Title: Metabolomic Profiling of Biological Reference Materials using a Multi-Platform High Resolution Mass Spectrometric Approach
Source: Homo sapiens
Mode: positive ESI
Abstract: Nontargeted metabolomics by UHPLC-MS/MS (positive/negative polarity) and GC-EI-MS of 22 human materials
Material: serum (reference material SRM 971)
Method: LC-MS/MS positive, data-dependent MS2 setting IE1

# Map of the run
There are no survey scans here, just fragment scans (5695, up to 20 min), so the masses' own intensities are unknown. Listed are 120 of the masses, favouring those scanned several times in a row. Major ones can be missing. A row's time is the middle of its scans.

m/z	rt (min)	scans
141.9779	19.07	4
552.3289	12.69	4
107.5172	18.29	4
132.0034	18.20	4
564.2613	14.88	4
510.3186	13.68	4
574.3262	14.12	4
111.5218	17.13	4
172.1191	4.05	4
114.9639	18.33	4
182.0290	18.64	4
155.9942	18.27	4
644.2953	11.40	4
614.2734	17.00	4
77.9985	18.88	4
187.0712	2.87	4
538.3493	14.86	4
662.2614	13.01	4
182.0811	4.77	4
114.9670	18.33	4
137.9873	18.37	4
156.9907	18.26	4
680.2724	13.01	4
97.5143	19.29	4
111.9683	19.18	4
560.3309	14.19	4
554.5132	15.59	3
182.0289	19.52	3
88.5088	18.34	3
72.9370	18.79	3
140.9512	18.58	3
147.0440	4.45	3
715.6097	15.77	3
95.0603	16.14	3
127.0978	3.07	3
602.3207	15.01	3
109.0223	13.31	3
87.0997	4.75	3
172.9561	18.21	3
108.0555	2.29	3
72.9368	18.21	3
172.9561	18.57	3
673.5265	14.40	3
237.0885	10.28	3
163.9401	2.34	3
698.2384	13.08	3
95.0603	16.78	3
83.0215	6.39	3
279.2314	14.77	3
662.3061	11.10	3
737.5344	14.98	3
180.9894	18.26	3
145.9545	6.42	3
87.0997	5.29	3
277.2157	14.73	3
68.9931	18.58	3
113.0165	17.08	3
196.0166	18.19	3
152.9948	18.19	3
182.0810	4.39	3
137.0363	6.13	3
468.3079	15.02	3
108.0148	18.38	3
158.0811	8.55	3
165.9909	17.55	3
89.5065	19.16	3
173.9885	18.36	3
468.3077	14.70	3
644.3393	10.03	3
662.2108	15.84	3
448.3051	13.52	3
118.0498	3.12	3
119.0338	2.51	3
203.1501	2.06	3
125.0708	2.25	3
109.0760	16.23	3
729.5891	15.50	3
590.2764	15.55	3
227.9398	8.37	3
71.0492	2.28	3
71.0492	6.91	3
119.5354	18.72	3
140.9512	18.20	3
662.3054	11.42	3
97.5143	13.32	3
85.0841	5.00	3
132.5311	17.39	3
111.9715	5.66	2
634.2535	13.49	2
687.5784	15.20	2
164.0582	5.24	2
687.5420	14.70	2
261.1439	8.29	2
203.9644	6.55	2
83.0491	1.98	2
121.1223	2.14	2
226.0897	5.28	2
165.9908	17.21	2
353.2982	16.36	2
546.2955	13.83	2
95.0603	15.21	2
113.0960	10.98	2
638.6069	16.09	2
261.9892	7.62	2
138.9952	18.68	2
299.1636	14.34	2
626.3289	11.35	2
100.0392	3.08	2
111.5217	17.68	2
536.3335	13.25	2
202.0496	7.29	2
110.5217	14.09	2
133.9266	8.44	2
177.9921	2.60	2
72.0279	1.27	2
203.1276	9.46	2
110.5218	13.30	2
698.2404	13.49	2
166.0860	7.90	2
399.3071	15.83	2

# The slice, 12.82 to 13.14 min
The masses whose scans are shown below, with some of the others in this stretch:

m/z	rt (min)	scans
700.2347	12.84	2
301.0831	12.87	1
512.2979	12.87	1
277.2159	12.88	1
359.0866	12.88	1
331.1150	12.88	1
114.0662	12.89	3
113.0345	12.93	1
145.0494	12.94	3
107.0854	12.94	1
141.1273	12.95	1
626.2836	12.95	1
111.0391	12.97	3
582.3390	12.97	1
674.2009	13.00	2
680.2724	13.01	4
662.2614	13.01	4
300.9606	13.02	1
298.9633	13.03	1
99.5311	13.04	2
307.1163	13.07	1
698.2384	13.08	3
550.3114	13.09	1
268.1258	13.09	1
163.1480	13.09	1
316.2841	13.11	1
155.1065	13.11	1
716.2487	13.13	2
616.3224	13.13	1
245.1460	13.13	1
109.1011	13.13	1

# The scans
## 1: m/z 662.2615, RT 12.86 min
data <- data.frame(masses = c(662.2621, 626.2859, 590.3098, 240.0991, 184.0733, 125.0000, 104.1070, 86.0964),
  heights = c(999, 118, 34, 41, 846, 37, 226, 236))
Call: Losses from the precursor: HCl to 626.2859. Fragments with one fitting formula: 104.1070 C5H14NO+, 86.0964 C5H12N+. Often a marker: 104.1070 (choline); isomers are possible.

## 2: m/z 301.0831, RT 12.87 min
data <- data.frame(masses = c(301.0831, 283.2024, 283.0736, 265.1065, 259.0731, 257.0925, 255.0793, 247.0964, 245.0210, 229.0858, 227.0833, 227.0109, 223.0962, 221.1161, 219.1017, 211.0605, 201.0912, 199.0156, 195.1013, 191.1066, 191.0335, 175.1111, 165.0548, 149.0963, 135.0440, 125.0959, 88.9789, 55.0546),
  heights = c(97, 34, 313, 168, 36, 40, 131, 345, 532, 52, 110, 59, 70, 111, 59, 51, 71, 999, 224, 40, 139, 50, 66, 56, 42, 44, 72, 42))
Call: Ion C14H18ClO5+, likely [M+H]+ of C14H17ClO5; structure open. Estimated probability 0.85.
Peaks: 55.0546 C4H7+ | 88.9789 C3H2ClO+ | 125.0959 C8H13O+ (C6H5ClO4 lost) | 135.0440 C8H7O2+ (C6H11ClO3 lost) | 149.0963 C10H13O+ (C4H5ClO4 lost) | 165.0548 C9H9O3+ (C5H9ClO2 lost) | 175.1111 C12H15O+ (C2H3ClO4 lost) | 195.1013 C11H15O3+ (C3H3ClO2 lost) | 199.0156 C9H8ClO3+ (C5H10O2 lost) | 201.0912 C13H13O2+ | 211.0605 C10H11O5+ (C4H7Cl lost) | 219.1017 C13H15O3+ (CH3ClO2 lost) | 223.0962 C12H15O4+ (C2H3ClO lost) | 227.0109 C10H8ClO4+ (C4H10O lost) | 227.0833 C12H16ClO2+ (C2H2O3 lost) | 229.0858 C14H13O3+ | 245.0210 C10H10ClO5+ (C4H8 lost) | 247.0964 C14H15O4+ | 265.1065 C14H17O5+ (HCl lost) | 283.0736 C14H16ClO4+ (H2O lost) | 301.0831 C14H18ClO5+ precursor

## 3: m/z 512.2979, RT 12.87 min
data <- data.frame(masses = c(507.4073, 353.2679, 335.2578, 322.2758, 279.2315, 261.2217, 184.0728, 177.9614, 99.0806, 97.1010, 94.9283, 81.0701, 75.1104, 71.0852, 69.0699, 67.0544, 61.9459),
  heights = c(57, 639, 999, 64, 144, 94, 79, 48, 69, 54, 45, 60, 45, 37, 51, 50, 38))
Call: The ion is C23H47NO9P+. Estimated probability 0.91.
Peaks: 67.0544 C5H7+ | 69.0699 C5H9+ | 81.0701 C6H9+ | 97.1010 C7H13+ | 99.0806 C6H11O+ | 184.0728 C5H15NO4P+ | 261.2217 C18H29O+ | 279.2315 C18H31O2+ | 335.2578 C21H35O3+ | 353.2679 C21H37O4+

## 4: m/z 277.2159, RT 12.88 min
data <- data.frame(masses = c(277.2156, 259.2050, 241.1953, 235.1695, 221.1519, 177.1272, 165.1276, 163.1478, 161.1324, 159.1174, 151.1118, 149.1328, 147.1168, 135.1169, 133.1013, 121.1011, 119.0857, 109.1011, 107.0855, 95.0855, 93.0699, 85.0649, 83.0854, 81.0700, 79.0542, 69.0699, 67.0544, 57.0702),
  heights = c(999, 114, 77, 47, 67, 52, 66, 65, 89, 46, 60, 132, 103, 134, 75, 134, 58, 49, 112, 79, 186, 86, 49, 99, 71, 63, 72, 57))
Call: The ion is C18H29O2+. Estimated probability 1.00.
Peaks: 57.0702 C4H9+ | 67.0544 C5H7+ | 69.0699 C5H9+ | 79.0542 C6H7+ (C12H22O2 lost) | 81.0700 C6H9+ (C12H20O2 lost) | 83.0854 C6H11+ (C12H18O2 lost) | 85.0649 C5H9O+ (C13H20O lost) | 93.0699 C7H9+ (C11H20O2 lost) | 95.0855 C7H11+ (C11H18O2 lost) | 107.0855 C8H11+ (C10H18O2 lost) | 109.1011 C8H13+ (C10H16O2 lost) | 119.0857 C9H11+ (C9H18O2 lost) | 121.1011 C9H13+ (C9H16O2 lost) | 133.1013 C10H13+ (C8H16O2 lost) | 135.1169 C10H15+ (C8H14O2 lost) | 147.1168 C11H15+ (C7H14O2 lost) | 149.1328 C11H17+ (C7H12O2 lost) | 151.1118 C10H15O+ (C8H14O lost) | 159.1174 C12H15+ (C6H14O2 lost) | 161.1324 C12H17+ (C6H12O2 lost) | 163.1478 C12H19+ (C6H10O2 lost) | 165.1276 C11H17O+ (C7H12O lost) | 177.1272 C12H17O+ (C6H12O lost) | 235.1695 C15H23O2+ (C3H6 lost) | 241.1953 C18H25+ (2 H2O lost) | 259.2050 C18H27O+ (H2O lost) | 277.2156 C18H29O2+ precursor

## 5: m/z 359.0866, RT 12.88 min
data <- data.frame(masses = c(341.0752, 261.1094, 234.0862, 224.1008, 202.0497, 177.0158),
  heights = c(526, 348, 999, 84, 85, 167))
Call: Ranked ion formulas (unconfirmed): C13H21NaO8P+ 0.11. Losses from the precursor: H2O to 341.0752, H3PO4 to 261.1094.

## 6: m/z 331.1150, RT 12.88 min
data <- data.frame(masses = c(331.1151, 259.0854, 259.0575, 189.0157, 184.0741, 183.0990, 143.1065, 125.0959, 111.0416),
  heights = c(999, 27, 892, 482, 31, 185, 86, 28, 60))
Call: Ion C16H20NaO6+, likely [M+Na]+ of C16H20O6; structure open. Estimated probability 0.98.
Peaks: 111.0416 C4H8NaO2+ | 143.1065 C8H15O2+ (C8H5NaO4 lost) | 183.0990 C8H16NaO3+ (C8H4O3 lost) | 189.0157 C8H6NaO4+ (C8H14O2 lost) | 259.0575 C12H12NaO5+ (C4H8O lost) | 331.1151 C16H20NaO6+ precursor

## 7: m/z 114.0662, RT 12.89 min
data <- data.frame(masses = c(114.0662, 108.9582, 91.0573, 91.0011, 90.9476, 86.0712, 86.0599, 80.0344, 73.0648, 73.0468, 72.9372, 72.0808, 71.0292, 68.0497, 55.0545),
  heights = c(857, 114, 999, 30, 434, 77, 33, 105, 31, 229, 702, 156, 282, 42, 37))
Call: Best ion formula, uncertain: C4H8N3O+. This spectrum alone may not be enough to confirm it. Much of the strong signal is not assigned to this ion.

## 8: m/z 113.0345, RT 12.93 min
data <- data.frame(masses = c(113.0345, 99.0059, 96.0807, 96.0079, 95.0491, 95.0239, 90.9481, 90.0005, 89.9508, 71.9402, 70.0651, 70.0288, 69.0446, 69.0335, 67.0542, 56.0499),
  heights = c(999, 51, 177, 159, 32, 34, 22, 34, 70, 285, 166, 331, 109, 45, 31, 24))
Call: [M+H]+ of C4H4N2O2; best candidate, uncertain: Uracil, O=c1cc[nH]c(=O)[nH]1.

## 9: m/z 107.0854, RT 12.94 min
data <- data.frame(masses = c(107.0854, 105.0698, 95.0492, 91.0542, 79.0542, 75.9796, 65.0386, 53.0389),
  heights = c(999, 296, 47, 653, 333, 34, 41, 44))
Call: The ion is C8H11+. Estimated probability 1.00.
Peaks: 53.0389 C4H5+ (C4H6 lost) | 65.0386 C5H5+ (C3H6 lost) | 79.0542 C6H7+ (C2H4 lost) | 91.0542 C7H7+ (CH4 lost) | 107.0854 C8H11+ precursor

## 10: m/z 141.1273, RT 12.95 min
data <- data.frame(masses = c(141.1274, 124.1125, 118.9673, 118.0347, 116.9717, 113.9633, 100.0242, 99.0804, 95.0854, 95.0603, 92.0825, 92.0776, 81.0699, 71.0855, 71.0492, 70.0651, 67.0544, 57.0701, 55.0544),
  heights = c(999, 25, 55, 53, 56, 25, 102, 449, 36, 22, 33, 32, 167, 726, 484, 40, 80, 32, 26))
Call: The ion is C9H17O+. Estimated probability 1.00.
Peaks: 57.0701 C4H9+ (C5H8O lost) | 67.0544 C5H7+ (C4H10O lost) | 71.0492 C4H7O+ (C5H10 lost) | 71.0855 C5H11+ (C4H6O lost) | 81.0699 C6H9+ (C3H8O lost) | 95.0854 C7H11+ (C2H6O lost) | 99.0804 C6H11O+ (C3H6 lost) | 141.1274 C9H17O+ precursor

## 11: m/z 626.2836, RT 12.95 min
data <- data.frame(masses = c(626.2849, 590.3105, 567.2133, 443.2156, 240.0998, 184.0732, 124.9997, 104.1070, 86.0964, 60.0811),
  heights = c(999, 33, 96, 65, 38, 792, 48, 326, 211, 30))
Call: Ranked ion formulas (unconfirmed): C32H46NNaO8P+ 0.08. Fragments with one fitting formula: 104.1070 C5H14NO+, 86.0964 C5H12N+. Often a marker: 104.1070 (choline); isomers are possible.

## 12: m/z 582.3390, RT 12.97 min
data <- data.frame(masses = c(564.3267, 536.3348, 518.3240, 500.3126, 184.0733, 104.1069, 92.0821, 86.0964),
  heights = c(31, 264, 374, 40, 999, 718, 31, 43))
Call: Losses from the precursor: CH2O2 to 536.3348, CH2O2 + H2O to 518.3240. Fragments with one fitting formula: 104.1069 C5H14NO+. Often a marker: 104.1069 (choline); isomers are possible.

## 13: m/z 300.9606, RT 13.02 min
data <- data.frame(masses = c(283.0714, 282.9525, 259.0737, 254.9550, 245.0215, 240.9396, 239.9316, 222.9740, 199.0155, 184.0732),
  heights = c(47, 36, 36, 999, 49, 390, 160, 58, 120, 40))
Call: Likely inorganic or metal-containing ion. Estimated probability 0.65.

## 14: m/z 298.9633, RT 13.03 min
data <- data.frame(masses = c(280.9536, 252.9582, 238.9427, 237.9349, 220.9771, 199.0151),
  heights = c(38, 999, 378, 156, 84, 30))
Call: Best ion formula, uncertain: C10H10Cl3O4+. Estimated probability 0.51.
Peaks: 220.9771 C8H7Cl2O3+ (C2H3ClO lost) | 237.9349 C8H5Cl3O2+• | 238.9427 C8H6Cl3O2+ (C2H4O2 lost) | 252.9582 C9H8Cl3O2+ (CH2O2 lost)

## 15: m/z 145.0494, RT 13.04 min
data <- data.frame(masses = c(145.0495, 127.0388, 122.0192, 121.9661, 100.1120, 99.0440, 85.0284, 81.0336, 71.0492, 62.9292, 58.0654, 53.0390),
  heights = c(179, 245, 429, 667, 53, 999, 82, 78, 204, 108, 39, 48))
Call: The ion is C6H9O4+. Estimated probability 1.00.
Peaks: 53.0390 C4H5+ (C2H4O4 lost) | 71.0492 C4H7O+ (C2H2O3 lost) | 81.0336 C5H5O+ (CH2O2 + H2O lost) | 85.0284 C4H5O2+ (C2H4O2 lost) | 99.0440 C5H7O2+ (CH2O2 lost) | 127.0388 C6H7O3+ (H2O lost) | 145.0495 C6H9O4+ precursor

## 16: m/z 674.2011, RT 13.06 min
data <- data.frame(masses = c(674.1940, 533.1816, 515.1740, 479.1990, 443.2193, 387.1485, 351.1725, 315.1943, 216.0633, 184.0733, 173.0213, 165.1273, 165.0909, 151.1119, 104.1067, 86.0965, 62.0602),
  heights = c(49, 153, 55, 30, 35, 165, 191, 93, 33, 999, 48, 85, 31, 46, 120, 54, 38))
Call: Losses from the precursor: C2H8NO4P to 533.1816. Fragments with one fitting formula: 165.1273 C11H17O+, 104.1067 C5H14NO+, 86.0965 C5H12N+.

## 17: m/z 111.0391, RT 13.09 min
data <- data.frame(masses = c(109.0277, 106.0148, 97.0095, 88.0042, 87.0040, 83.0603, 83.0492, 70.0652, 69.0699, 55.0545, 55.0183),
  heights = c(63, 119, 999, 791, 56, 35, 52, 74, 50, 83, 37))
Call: Not annotated.

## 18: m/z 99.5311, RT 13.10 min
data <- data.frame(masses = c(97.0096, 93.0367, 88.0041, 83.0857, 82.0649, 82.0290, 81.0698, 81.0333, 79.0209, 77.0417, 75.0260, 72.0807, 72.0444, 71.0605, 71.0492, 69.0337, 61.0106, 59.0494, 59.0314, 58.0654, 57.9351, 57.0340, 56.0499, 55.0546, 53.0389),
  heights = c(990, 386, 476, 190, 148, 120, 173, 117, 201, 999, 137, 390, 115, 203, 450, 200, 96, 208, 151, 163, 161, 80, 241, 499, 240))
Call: No annotation.

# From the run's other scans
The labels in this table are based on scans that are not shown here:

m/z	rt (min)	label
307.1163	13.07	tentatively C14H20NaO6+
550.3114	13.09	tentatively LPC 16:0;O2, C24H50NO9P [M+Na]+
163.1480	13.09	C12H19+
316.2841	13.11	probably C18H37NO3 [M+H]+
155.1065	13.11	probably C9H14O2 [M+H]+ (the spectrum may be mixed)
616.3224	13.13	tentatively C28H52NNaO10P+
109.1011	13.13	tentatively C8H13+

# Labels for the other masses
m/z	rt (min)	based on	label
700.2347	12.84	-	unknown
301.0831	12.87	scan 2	probably C14H17ClO5 [M+H]+
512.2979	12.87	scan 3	C23H47NO9P+
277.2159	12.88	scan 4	C18H29O2+
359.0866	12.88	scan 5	unknown
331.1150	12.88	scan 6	probably C16H20O6 [M+Na]+
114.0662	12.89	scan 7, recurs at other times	tentatively C4H8N3O+ (the spectrum may be mixed) (perhaps background, or a peak's tail)
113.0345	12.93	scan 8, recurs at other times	tentatively Uracil, C4H4N2O2 [M+H]+ (perhaps background, or a peak's tail)
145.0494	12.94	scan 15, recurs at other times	C6H9O4+ (perhaps background, or a peak's tail)
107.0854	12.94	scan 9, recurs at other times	C8H11+ (perhaps background, or a peak's tail)
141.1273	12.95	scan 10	C9H17O+
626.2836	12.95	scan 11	unknown
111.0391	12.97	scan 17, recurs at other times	unknown (perhaps background, or a peak's tail)
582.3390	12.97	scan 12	unknown
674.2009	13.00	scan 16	unknown
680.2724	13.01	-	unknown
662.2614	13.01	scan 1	unknown
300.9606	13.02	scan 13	probably an inorganic or metal-containing ion
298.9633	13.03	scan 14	tentatively C10H10Cl3O4+
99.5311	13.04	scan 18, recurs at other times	unknown (perhaps background, or a peak's tail)
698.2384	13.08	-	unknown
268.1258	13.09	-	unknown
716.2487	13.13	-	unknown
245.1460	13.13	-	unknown